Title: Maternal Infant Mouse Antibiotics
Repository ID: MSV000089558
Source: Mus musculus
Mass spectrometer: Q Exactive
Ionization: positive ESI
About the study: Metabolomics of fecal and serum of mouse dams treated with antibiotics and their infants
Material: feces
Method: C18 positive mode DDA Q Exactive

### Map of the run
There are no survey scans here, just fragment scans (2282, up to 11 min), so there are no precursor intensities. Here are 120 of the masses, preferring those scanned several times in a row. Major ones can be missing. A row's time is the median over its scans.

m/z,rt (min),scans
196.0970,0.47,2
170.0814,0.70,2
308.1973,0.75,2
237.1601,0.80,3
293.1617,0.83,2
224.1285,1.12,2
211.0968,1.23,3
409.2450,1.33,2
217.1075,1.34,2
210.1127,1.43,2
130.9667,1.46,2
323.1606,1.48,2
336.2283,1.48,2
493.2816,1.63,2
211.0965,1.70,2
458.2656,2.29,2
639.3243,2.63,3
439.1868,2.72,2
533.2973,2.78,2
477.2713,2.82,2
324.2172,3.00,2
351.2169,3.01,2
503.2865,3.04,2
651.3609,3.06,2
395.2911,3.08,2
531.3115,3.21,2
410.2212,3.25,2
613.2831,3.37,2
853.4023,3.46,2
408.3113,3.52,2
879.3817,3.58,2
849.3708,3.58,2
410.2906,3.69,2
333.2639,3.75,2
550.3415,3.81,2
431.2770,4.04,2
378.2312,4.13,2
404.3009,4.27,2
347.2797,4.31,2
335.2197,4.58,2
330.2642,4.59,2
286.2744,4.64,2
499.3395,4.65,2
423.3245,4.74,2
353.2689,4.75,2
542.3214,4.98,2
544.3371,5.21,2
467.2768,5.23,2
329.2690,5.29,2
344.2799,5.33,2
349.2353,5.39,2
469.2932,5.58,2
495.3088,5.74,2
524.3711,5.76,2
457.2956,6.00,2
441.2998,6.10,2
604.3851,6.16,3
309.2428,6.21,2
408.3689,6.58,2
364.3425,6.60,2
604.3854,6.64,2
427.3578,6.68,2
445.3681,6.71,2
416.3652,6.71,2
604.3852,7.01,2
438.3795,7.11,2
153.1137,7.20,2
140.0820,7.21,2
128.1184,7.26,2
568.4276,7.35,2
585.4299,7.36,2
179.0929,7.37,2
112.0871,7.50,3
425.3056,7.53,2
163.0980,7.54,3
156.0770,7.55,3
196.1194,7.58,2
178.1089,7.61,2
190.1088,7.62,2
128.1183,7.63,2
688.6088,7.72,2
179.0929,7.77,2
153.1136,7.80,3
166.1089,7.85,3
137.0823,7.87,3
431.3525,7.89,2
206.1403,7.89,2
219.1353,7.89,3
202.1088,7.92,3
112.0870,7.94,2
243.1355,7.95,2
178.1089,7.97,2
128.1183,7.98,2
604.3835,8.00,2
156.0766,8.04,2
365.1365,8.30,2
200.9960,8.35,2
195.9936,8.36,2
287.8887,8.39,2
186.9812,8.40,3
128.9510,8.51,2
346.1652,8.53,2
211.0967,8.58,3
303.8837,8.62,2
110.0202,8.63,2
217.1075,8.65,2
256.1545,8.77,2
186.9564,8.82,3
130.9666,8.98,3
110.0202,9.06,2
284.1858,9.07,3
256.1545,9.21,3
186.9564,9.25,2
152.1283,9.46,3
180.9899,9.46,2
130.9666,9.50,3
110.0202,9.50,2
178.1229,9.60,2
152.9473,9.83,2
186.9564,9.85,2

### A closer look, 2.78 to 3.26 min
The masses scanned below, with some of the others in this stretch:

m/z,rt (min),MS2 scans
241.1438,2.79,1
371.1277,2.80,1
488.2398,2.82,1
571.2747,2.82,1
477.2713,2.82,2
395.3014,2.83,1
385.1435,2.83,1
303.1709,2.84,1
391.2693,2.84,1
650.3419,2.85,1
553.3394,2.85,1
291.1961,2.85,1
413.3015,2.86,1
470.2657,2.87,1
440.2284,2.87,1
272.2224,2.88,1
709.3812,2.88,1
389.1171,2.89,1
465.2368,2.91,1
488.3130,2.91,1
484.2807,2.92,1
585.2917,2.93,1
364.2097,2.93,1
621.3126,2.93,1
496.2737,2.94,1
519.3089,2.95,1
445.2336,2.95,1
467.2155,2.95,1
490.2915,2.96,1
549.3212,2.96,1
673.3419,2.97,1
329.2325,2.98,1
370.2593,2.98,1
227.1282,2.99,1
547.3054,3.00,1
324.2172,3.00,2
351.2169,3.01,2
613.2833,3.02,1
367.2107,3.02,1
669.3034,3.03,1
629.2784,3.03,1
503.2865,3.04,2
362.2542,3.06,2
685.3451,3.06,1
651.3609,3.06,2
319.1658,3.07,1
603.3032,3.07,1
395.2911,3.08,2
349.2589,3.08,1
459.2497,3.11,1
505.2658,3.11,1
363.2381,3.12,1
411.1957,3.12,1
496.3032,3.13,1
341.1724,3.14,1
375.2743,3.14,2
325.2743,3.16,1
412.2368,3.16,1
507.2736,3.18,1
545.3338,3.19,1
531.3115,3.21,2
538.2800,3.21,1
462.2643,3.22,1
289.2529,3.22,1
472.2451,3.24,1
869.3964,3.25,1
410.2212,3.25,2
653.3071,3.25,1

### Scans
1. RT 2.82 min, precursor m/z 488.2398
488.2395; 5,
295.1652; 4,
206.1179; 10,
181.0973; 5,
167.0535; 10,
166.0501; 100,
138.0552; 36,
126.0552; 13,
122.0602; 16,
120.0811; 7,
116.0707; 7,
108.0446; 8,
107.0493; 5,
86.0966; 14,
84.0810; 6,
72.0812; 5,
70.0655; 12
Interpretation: Small ions: 138.0552 C7H8NO2+, 126.0552 C6H8NO2+, 122.0602 C7H8NO+, 120.0811 C8H10N+, 116.0707 C5H10NO2+, 108.0446 C6H6NO+, 86.0966 C5H12N+, 84.0810 C5H10N+, 72.0812 C4H10N+, 70.0655 C4H8N+. Tentative formulas, best first: C25H34N3O7+, score 0.45.

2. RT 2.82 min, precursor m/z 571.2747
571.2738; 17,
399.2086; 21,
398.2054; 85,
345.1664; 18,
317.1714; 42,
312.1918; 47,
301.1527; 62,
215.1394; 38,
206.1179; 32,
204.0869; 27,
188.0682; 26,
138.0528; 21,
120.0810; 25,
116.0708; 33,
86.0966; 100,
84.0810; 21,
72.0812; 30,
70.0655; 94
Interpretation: Ion C27H40N4NaO8+, likely [M+Na]+ of C27H40N4O8; structure open. Another ion of the same compound would help confirm this. Estimated probability 0.87.
Annotated peaks: 70.0655: C4H8N+; 72.0812: C4H10N+; 84.0810: C5H10N+; 86.0966: C5H12N+; 116.0708: C5H10NO2+; 120.0810: C8H10N+; 138.0528: C5H9NNaO2+; 188.0682: C9H11NNaO2+; 204.0869: C8H14NO5+; 206.1179: C12H16NO2+; 215.1394: C10H19N2O3+; 301.1527: C15H22N2NaO3+; 312.1918: C15H26N3O4+; 317.1714: C14H25N2O6+; 345.1664: C15H25N2O7+; 398.2054: C20H29N3NaO4+; 571.2738: C27H40N4NaO8+ precursor

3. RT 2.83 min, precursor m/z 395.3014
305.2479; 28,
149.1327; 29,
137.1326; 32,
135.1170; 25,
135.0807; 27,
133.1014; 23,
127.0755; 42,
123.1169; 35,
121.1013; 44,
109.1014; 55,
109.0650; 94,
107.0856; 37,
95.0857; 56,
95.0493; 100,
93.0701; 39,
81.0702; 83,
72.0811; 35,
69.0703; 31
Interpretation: Small ions: 149.1327 C11H17+, 137.1326 C10H17+, 135.1170 C10H15+, 135.0807 C9H11O+, 133.1014 C10H13+, 127.0755 C7H11O2+, 123.1169 C9H15+, 109.1014 C8H13+, 109.0650 C7H9O+, 107.0856 C8H11+, 95.0857 C7H11+, 95.0493 C6H7O+, 93.0701 C7H9+, 81.0702 C6H9+, 72.0811 C4H10N+, 69.0703 C5H9+.

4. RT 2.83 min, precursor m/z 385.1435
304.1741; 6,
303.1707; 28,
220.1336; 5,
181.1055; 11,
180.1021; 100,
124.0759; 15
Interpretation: Small ions: 124.0759 C7H10NO+. Tentative formulas, best first: C17H25N2O6S+, score 0.35.

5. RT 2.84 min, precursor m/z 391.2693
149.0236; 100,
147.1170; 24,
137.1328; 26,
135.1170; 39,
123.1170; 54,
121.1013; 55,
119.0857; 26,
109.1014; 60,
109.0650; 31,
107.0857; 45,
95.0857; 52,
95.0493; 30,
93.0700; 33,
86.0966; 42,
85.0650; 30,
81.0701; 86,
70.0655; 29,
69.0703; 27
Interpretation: Small ions: 147.1170 C11H15+, 137.1328 C10H17+, 135.1170 C10H15+, 123.1170 C9H15+, 119.0857 C9H11+, 109.1014 C8H13+, 109.0650 C7H9O+, 107.0857 C8H11+, 95.0857 C7H11+, 95.0493 C6H7O+, 93.0700 C7H9+, 86.0966 C5H12N+, 85.0650 C5H9O+, 81.0701 C6H9+, 70.0655 C4H8N+, 69.0703 C5H9+. Often a marker: 86.0966 (leucine or isoleucine immonium), 70.0655 (proline immonium); isomers are possible.

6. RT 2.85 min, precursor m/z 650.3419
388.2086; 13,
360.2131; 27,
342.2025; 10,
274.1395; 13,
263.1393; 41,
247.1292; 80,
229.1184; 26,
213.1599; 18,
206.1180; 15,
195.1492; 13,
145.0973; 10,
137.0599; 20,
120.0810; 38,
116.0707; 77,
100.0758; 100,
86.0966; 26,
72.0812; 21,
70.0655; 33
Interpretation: Ion C31H48N5O10+, likely [M+H]+ of C31H47N5O10; structure open. Estimated probability 0.72.
Annotated peaks: 70.0655: C4H8N+; 72.0812: C4H10N+; 86.0966: C5H12N+; 100.0758: C5H10NO+; 116.0707: C5H10NO2+; 120.0810: C8H10N+; 137.0599: C8H9O2+; 145.0973: C6H13N2O2+; 195.1492: C11H19N2O+; 206.1180: C12H16NO2+; 213.1599: C11H21N2O2+; 229.1184: C10H17N2O4+; 247.1292: C10H19N2O5+; 263.1393: C14H19N2O3+; 274.1395: C11H20N3O5+; 342.2025: C16H28N3O5+; 360.2131: C16H30N3O6+; 388.2086: C17H30N3O7+

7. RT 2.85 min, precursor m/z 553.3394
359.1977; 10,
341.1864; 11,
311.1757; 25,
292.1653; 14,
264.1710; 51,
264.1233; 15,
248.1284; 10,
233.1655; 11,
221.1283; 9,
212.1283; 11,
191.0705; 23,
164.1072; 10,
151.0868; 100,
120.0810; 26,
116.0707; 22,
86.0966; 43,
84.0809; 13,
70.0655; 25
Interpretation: Ion C31H45N4O5+, likely [M+H]+ of C31H44N4O5; structure open. This scan alone may not settle the call. Estimated probability 0.87.
Annotated peaks: 70.0655: C4H8N+; 84.0809: C5H10N+; 86.0966: C5H12N+; 116.0707: C5H10NO2+; 120.0810: C8H10N+; 151.0868: C8H11N2O+; 164.1072: C10H14NO+; 191.0705: C11H11O3+; 212.1283: C11H18NO3+; 221.1283: C12H17N2O2+; 233.1655: C14H21N2O+; 248.1284: C14H18NO3+; 264.1233: C14H18NO4+; 264.1710: C14H22N3O2+; 292.1653: C15H22N3O3+; 311.1757: C19H23N2O2+; 341.1864: C20H25N2O3+; 359.1977: C20H27N2O4+

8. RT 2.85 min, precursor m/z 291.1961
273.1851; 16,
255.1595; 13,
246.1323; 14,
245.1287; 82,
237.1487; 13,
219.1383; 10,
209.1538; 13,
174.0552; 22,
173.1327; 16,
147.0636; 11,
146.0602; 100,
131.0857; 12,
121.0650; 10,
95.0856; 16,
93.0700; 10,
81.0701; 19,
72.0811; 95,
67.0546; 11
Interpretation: The ion is C18H27O3+. This scan alone may not settle the call. Some main peaks are unassigned, so the spectrum may be mixed.

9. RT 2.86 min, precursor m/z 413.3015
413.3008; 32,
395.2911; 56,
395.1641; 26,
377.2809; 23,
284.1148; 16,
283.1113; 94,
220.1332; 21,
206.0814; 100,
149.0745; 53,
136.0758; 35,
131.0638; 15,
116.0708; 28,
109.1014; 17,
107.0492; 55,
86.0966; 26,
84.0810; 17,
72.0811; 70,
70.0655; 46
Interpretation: Ion C22H41N2O5+, likely [M+H]+ of C22H40N2O5; structure open. Estimated probability 0.76.
Annotated peaks: 70.0655: C4H8N+; 72.0811: C4H10N+; 84.0810: C5H10N+; 86.0966: C5H12N+; 107.0492: C7H7O+; 109.1014: C8H13+; 116.0708: C5H10NO2+; 136.0758: C8H10NO+; 206.0814: C11H12NO3+; 220.1332: C13H18NO2+; 377.2809: C22H37N2O3+; 395.2911: C22H39N2O4+; 413.3008: C22H41N2O5+ precursor

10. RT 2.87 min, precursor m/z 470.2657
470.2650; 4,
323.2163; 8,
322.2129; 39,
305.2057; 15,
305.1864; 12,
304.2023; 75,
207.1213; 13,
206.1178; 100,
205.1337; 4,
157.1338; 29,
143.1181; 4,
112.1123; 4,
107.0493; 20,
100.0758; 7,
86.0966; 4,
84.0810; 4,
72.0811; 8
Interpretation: Ion formula probably C26H36N3O5+. Estimated probability 0.57.
Possible structures for C26H35N3O5 [M+H]+ (probability): O=CNCCCCN(CCCNC(=O)CCc1ccc(O)cc1)C(=O)CCc1ccc(O)cc1 (in silico) (0.13); none of these (0.87)
Annotated peaks: 72.0811: C4H10N+; 84.0810: C5H10N+; 86.0966: C5H12N+; 100.0758: C5H10NO+; 107.0493: C7H7O+; 112.1123: C7H14N+; 143.1181: C7H15N2O+; 157.1338: C8H17N2O+; 205.1337: C12H17N2O+; 206.1178: C12H16NO2+; 304.2023: C17H26N3O2+; 305.1864: C17H25N2O3+; 322.2129: C17H28N3O3+; 470.2650: C26H36N3O5+ precursor

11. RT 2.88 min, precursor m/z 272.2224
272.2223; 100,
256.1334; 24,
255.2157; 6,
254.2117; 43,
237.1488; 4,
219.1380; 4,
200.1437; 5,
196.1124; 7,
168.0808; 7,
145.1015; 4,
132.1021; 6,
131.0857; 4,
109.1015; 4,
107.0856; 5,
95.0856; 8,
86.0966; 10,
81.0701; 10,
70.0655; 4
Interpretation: Ion C15H30NO3+, likely [M+H]+ of C15H29NO3; structure open. Estimated probability 0.88.
Annotated peaks: 70.0655: C4H8N+; 81.0701: C6H9+; 86.0966: C5H12N+; 95.0856: C7H11+; 107.0856: C8H11+; 109.1015: C8H13+; 131.0857: C10H11+; 132.1021: C6H14NO2+; 145.1015: C11H13+; 254.2117: C15H28NO2+; 272.2223: C15H30NO3+ precursor

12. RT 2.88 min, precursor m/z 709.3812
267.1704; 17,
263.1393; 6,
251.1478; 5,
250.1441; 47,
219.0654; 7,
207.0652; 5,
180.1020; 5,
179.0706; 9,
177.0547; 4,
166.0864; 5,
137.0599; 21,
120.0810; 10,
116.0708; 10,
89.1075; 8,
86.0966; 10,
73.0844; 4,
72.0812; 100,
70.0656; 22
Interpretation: Small ions: 120.0810 C8H10N+, 116.0708 C5H10NO2+, 89.1075 C4H13N2+, 86.0966 C5H12N+, 72.0812 C4H10N+, 70.0656 C4H8N+. Often a marker: 70.0656 (proline immonium); isomers are possible.

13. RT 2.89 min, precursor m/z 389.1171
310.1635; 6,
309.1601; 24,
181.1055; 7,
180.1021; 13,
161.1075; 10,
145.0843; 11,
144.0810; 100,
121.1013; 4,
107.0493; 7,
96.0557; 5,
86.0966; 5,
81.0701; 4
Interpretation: Ion C19H21N2O5S+, likely [M+H]+ of C19H20N2O5S; structure open. Estimated probability 0.89.
Possible structures for C19H20N2O5S [M+H]+ (probability): O=C(CCc1ccc(OS(=O)(=O)O)cc1)NCCc1c[nH]c2ccccc12 (in silico) (0.22); none of these (0.78)
Annotated peaks: 81.0701: C6H9+; 86.0966: C5H12N+; 107.0493: C7H7O+; 144.0810: C10H10N+; 161.1075: C10H13N2+; 180.1021: C10H14NO2+; 181.1055: C11H17S+; 309.1601: C19H21N2O2+

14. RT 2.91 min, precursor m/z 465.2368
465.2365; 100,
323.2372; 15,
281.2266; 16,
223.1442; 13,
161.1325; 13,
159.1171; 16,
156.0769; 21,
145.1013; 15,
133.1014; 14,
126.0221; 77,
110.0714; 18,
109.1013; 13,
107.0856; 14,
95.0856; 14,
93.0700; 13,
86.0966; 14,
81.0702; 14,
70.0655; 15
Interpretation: Ion C25H34N2NaO5+, likely [M+Na]+ of C25H34N2O5; structure open. Another ion of the same compound would help confirm this. Estimated probability 0.74.
Annotated peaks: 70.0655: C4H8N+; 81.0702: C6H9+; 86.0966: C5H12N+; 93.0700: C7H9+; 95.0856: C7H11+; 107.0856: C8H11+; 109.1013: C8H13+; 133.1014: C10H13+; 145.1013: C11H13+; 159.1171: C12H15+; 161.1325: C12H17+; 223.1442: C12H19N2O2+; 281.2266: C21H29+; 323.2372: C23H31O+; 465.2365: C25H34N2NaO5+ precursor

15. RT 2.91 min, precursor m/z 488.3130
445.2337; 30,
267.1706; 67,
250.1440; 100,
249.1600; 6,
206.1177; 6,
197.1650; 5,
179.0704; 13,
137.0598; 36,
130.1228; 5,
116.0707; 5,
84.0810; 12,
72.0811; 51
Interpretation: Small ions: 130.1228 C7H16NO+, 84.0810 C5H10N+, 72.0811 C4H10N+. Tentative formulas, best first: C27H42N3O5+, score 0.10.

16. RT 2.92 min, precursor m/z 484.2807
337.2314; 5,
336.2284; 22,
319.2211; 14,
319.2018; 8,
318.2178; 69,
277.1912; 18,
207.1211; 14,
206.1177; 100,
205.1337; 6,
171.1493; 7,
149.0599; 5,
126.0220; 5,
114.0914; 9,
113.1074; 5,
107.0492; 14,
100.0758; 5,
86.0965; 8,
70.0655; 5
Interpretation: [M+H]+ of C27H37N3O5; best candidate, uncertain: CC(=O)NCCCCN(CCCNC(=O)CCc1ccc(O)cc1)C(=O)CCc1ccc(O)cc1. Estimated probability 0.65.
Possible structures for C27H37N3O5 [M+H]+ (probability): CC(=O)NCCCCN(CCCNC(=O)CCc1ccc(O)cc1)C(=O)CCc1ccc(O)cc1 (0.65); none of these (0.35)
Annotated peaks: 70.0655: C4H8N+; 86.0965: C5H12N+; 100.0758: C5H10NO+; 107.0492: C7H7O+; 113.1074: C6H13N2+; 114.0914: C6H12NO+; 149.0599: C9H9O2+; 171.1493: C9H19N2O+; 205.1337: C12H17N2O+; 206.1177: C12H16NO2+; 277.1912: C16H25N2O2+; 318.2178: C18H28N3O2+; 319.2018: C18H27N2O3+; 336.2284: C18H30N3O3+

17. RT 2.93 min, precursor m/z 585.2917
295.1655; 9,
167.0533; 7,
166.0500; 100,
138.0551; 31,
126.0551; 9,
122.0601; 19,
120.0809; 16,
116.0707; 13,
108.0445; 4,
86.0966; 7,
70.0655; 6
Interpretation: Small ions: 138.0551 C7H8NO2+, 126.0551 C6H8NO2+, 122.0601 C7H8NO+, 120.0809 C8H10N+, 116.0707 C5H10NO2+, 86.0966 C5H12N+, 70.0655 C4H8N+. Often a marker: 120.0809 (phenylalanine immonium); isomers are possible.

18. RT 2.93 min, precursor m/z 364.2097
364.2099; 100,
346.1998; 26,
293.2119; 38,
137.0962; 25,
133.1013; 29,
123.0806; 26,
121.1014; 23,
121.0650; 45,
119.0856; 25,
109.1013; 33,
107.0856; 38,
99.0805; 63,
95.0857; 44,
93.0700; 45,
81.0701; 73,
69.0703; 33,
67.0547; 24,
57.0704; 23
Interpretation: Ion C18H31NNaO5+, likely [M+Na]+ of C18H31NO5; structure open. This scan alone may not settle the call. Estimated probability 0.92.
Annotated peaks: 57.0704: C4H9+; 67.0547: C5H7+; 69.0703: C5H9+; 81.0701: C6H9+; 93.0700: C7H9+; 95.0857: C7H11+; 99.0805: C6H11O+; 107.0856: C8H11+; 109.1013: C8H13+; 119.0856: C9H11+; 121.0650: C8H9O+; 123.0806: C8H11O+; 133.1013: C10H13+; 137.0962: C9H13O+; 293.2119: C18H29O3+; 346.1998: C18H29NNaO4+; 364.2099: C18H31NNaO5+ precursor

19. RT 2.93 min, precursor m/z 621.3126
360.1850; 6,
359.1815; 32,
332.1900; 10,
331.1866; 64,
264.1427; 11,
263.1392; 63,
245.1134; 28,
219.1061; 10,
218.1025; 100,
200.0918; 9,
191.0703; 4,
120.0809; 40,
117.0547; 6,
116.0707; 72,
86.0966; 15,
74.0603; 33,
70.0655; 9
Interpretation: Ion C30H45N4O10+, likely [M+H]+ of C30H44N4O10; structure open. Estimated probability 0.82.
Annotated peaks: 70.0655: C4H8N+; 74.0603: C3H8NO+; 86.0966: C5H12N+; 116.0707: C5H10NO2+; 117.0547: C5H9O3+; 120.0809: C8H10N+; 191.0703: C11H11O3+; 200.0918: C9H14NO4+; 218.1025: C9H16NO5+; 245.1134: C10H17N2O5+; 263.1392: C14H19N2O3+; 331.1866: C15H27N2O6+; 359.1815: C16H27N2O7+

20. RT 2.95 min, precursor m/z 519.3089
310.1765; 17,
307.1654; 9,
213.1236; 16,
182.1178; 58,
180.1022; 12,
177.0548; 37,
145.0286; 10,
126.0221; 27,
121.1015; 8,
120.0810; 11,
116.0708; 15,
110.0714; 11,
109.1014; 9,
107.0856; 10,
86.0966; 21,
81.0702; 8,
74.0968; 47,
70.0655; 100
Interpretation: Ion C25H47N2O7S+, likely [M+NH4]+ of C25H43NO7S; structure open. Estimated probability 0.75.
Possible structures for C25H43NO7S [M+NH4]+ (probability): CC(CC(=O)NCCS(=O)(=O)O)C1CCC2C3C(O)C(O)C4CC(O)CCC4(C)C3CCC12C (in silico) (0.12); CC(CC(=O)NCCS(=O)(=O)O)C1CCC2C3C(O)CC4CC(O)CCC4(C)C3CC(O)C12C (0.05); none of these (0.83)
Annotated peaks: 70.0655: C4H8N+; 74.0968: C4H12N+; 81.0702: C6H9+; 86.0966: C5H12N+; 107.0856: C8H11+; 109.1014: C8H13+; 116.0708: C5H10NO2+; 120.0810: C8H10N+; 126.0221: C2H8NO3S+; 145.0286: C9H5O2+; 177.0548: C10H9O3+; 180.1022: C10H14NO2+; 182.1178: C10H16NO2+; 213.1236: C10H17N2O3+

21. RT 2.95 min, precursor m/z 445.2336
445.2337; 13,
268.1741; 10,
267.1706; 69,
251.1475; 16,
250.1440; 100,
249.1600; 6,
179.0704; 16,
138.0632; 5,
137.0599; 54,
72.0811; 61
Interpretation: [M+H]+ of C24H32N2O6; best candidate, uncertain: JBIR-94, COc1cc(CCC(=O)NCCCCNC(=O)CCc2ccc(O)c(OC)c2)ccc1O. Estimated probability 0.70. Class: Phenols.
Possible structures for C24H32N2O6 [M+H]+ (probability): JBIR-94, COc1cc(CCC(=O)NCCCCNC(=O)CCc2ccc(O)c(OC)c2)ccc1O (0.70); none of these (0.30)
Annotated peaks: 72.0811: C4H10N+; 137.0599: C8H9O2+; 179.0704: C10H11O3+; 249.1600: C14H21N2O2+; 250.1440: C14H20NO3+; 267.1706: C14H23N2O3+; 445.2337: C24H33N2O6+ precursor

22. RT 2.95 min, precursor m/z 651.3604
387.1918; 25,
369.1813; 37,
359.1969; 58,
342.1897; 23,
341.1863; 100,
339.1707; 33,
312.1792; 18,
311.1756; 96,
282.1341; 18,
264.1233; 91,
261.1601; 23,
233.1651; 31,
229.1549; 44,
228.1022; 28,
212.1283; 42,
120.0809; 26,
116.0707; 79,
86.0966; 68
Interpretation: Ion formula probably C32H51N4O10+. Estimated probability 0.64.
Annotated peaks: 86.0966: C5H12N+; 116.0707: C5H10NO2+; 120.0809: C8H10N+; 212.1283: C11H18NO3+; 228.1022: C14H14NO2+; 229.1549: C11H21N2O3+; 233.1651: C14H21N2O+; 261.1601: C15H21N2O2+; 264.1233: C14H18NO4+; 282.1341: C14H20NO5+; 311.1756: C19H23N2O2+; 339.1707: C20H23N2O3+; 341.1863: C20H25N2O3+; 359.1969: C20H27N2O4+; 369.1813: C21H25N2O4+; 387.1918: C21H27N2O5+

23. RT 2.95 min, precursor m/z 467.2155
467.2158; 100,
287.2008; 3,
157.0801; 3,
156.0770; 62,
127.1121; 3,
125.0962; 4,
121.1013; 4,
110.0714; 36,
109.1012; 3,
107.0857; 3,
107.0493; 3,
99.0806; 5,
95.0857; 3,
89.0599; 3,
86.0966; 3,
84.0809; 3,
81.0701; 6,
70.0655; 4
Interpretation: Appears at about the same time as scan 21, and the two masses fit one molecule, C24H32N2O6, as [M+H]+ there and [M+Na]+ here. That would make the ion C24H32N2NaO6+.

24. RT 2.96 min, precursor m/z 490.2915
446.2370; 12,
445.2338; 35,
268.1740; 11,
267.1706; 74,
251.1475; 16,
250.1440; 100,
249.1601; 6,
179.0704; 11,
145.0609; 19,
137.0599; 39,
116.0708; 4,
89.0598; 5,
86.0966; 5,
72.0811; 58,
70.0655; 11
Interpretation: Ion formula probably C26H40N3O6+. Estimated probability 0.54.
Annotated peaks: 70.0655: C4H8N+; 72.0811: C4H10N+; 86.0966: C5H12N+; 116.0708: C5H10NO2+; 137.0599: C8H9O2+; 145.0609: C5H9N2O3+; 179.0704: C10H11O3+; 249.1601: C14H21N2O2+; 250.1440: C14H20NO3+; 267.1706: C14H23N2O3+; 445.2338: C24H33N2O6+

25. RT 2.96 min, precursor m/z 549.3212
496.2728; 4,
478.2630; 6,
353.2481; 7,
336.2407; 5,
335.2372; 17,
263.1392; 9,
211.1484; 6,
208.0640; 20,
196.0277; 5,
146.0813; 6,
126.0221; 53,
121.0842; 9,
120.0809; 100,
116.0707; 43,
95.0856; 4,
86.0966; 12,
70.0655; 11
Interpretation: Ion formula probably C26H49N2O8S+. Another ion of the same compound would help confirm this. Estimated probability 0.68.
Annotated peaks: 70.0655: C4H8N+; 86.0966: C5H12N+; 95.0856: C7H11+; 116.0707: C5H10NO2+; 120.0809: C8H10N+; 126.0221: C2H8NO3S+; 146.0813: C6H12NO3+; 196.0277: C5H10NO5S+; 208.0640: C7H14NO4S+; 211.1484: C16H19+; 263.1392: C14H19N2O3+; 478.2630: C26H40NO5S+; 496.2728: C26H42NO6S+

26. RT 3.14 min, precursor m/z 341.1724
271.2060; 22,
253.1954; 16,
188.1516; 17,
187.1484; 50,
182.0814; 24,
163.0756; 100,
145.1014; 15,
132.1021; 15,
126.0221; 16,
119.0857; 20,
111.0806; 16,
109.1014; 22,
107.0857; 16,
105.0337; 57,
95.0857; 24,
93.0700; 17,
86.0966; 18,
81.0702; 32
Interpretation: Small ions: 145.1014 C11H13+, 132.1021 C6H14NO2+, 119.0857 C9H11+, 111.0806 C7H11O+, 109.1014 C8H13+, 107.0857 C8H11+, 95.0857 C7H11+, 93.0700 C7H9+, 86.0966 C5H12N+, 81.0702 C6H9+. Often a marker: 86.0966 (leucine or isoleucine immonium); isomers are possible.

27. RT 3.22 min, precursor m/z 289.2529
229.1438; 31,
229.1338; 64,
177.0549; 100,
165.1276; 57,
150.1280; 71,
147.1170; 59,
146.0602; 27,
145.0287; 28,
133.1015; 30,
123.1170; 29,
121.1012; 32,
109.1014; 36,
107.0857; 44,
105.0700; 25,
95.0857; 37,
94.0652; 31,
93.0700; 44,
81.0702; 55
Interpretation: The ion is C20H33O+. Estimated probability 0.99.
Annotated peaks: 81.0702: C6H9+; 93.0700: C7H9+; 95.0857: C7H11+; 105.0700: C8H9+; 107.0857: C8H11+; 109.1014: C8H13+; 123.1170: C9H15+; 133.1015: C10H13+; 147.1170: C11H15+; 165.1276: C11H17O+

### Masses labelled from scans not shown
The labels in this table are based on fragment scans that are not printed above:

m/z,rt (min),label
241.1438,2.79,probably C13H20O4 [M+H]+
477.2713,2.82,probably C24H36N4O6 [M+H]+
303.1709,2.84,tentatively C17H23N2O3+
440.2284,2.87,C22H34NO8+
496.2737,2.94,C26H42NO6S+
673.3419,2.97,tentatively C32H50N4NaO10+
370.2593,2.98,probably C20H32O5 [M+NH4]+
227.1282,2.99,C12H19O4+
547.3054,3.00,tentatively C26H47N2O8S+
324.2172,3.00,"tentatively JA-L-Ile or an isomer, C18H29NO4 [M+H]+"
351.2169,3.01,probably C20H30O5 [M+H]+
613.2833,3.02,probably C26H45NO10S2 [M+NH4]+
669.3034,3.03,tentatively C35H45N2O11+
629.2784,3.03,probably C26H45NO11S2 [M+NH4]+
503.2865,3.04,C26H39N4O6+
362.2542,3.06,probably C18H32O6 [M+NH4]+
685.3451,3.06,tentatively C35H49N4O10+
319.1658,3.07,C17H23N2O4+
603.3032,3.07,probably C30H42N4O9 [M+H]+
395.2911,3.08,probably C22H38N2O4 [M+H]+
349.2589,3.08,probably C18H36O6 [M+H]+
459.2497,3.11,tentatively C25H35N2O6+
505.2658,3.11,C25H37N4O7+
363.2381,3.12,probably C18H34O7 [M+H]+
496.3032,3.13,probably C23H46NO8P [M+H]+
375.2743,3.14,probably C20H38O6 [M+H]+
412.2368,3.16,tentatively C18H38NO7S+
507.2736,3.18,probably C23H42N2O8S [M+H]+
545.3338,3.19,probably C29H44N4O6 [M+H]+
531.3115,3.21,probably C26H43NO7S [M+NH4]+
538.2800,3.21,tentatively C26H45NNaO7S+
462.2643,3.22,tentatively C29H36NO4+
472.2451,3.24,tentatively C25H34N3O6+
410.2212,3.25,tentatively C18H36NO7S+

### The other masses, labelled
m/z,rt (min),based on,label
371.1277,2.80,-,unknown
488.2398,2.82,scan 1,unknown
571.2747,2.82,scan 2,probably C27H40N4O8 [M+Na]+
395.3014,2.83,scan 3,unknown
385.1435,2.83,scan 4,unknown
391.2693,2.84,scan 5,unknown
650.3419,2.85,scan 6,probably C31H47N5O10 [M+H]+
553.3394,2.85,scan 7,probably C31H44N4O5 [M+H]+
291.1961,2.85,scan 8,probably C18H27O3+ (the spectrum may be mixed)
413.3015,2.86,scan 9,probably C22H40N2O5 [M+H]+
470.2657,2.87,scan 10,tentatively C26H36N3O5+
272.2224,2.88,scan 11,probably C15H29NO3 [M+H]+
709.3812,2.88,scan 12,unknown
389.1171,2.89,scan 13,probably C19H20N2O5S [M+H]+
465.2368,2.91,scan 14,probably C25H34N2O5 [M+Na]+
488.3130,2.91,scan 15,unknown
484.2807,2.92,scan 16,"tentatively CC(=O)NCCCCN(CCCNC(=O)CCc1ccc(O)cc1)C(=O)CCc1ccc(O)cc1, C27H37N3O5 [M+H]+"
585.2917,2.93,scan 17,unknown
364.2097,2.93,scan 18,probably C18H31NO5 [M+Na]+
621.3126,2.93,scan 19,probably C30H44N4O10 [M+H]+
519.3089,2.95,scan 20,probably C25H43NO7S [M+NH4]+
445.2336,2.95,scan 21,"tentatively JBIR-94, C24H32N2O6 [M+H]+"
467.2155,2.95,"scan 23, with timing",probably [M+Na]+ of the molecule that gives 445.2336 (tentatively JBIR-94)
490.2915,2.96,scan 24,tentatively C26H40N3O6+
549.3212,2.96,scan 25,tentatively C26H49N2O8S+
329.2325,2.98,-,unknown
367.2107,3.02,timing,probably [M+Na]+ of the molecule that gives 362.2542 (C18H32O6)
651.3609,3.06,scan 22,tentatively C32H51N4O10+
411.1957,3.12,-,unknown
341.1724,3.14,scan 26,unknown
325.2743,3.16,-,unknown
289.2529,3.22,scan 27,C20H33O+
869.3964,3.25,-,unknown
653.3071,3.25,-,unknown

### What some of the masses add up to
- At 2.95 min, 2 masses probably come from one molecule, tentatively JBIR-94 (C24H32N2O6): 445.2336 [M+H]+ and 467.2155 [M+Na]+.
- At 3.06 min, 2 masses probably come from one molecule, C18H32O6: 362.2542 [M+NH4]+ and 367.2107 [M+Na]+.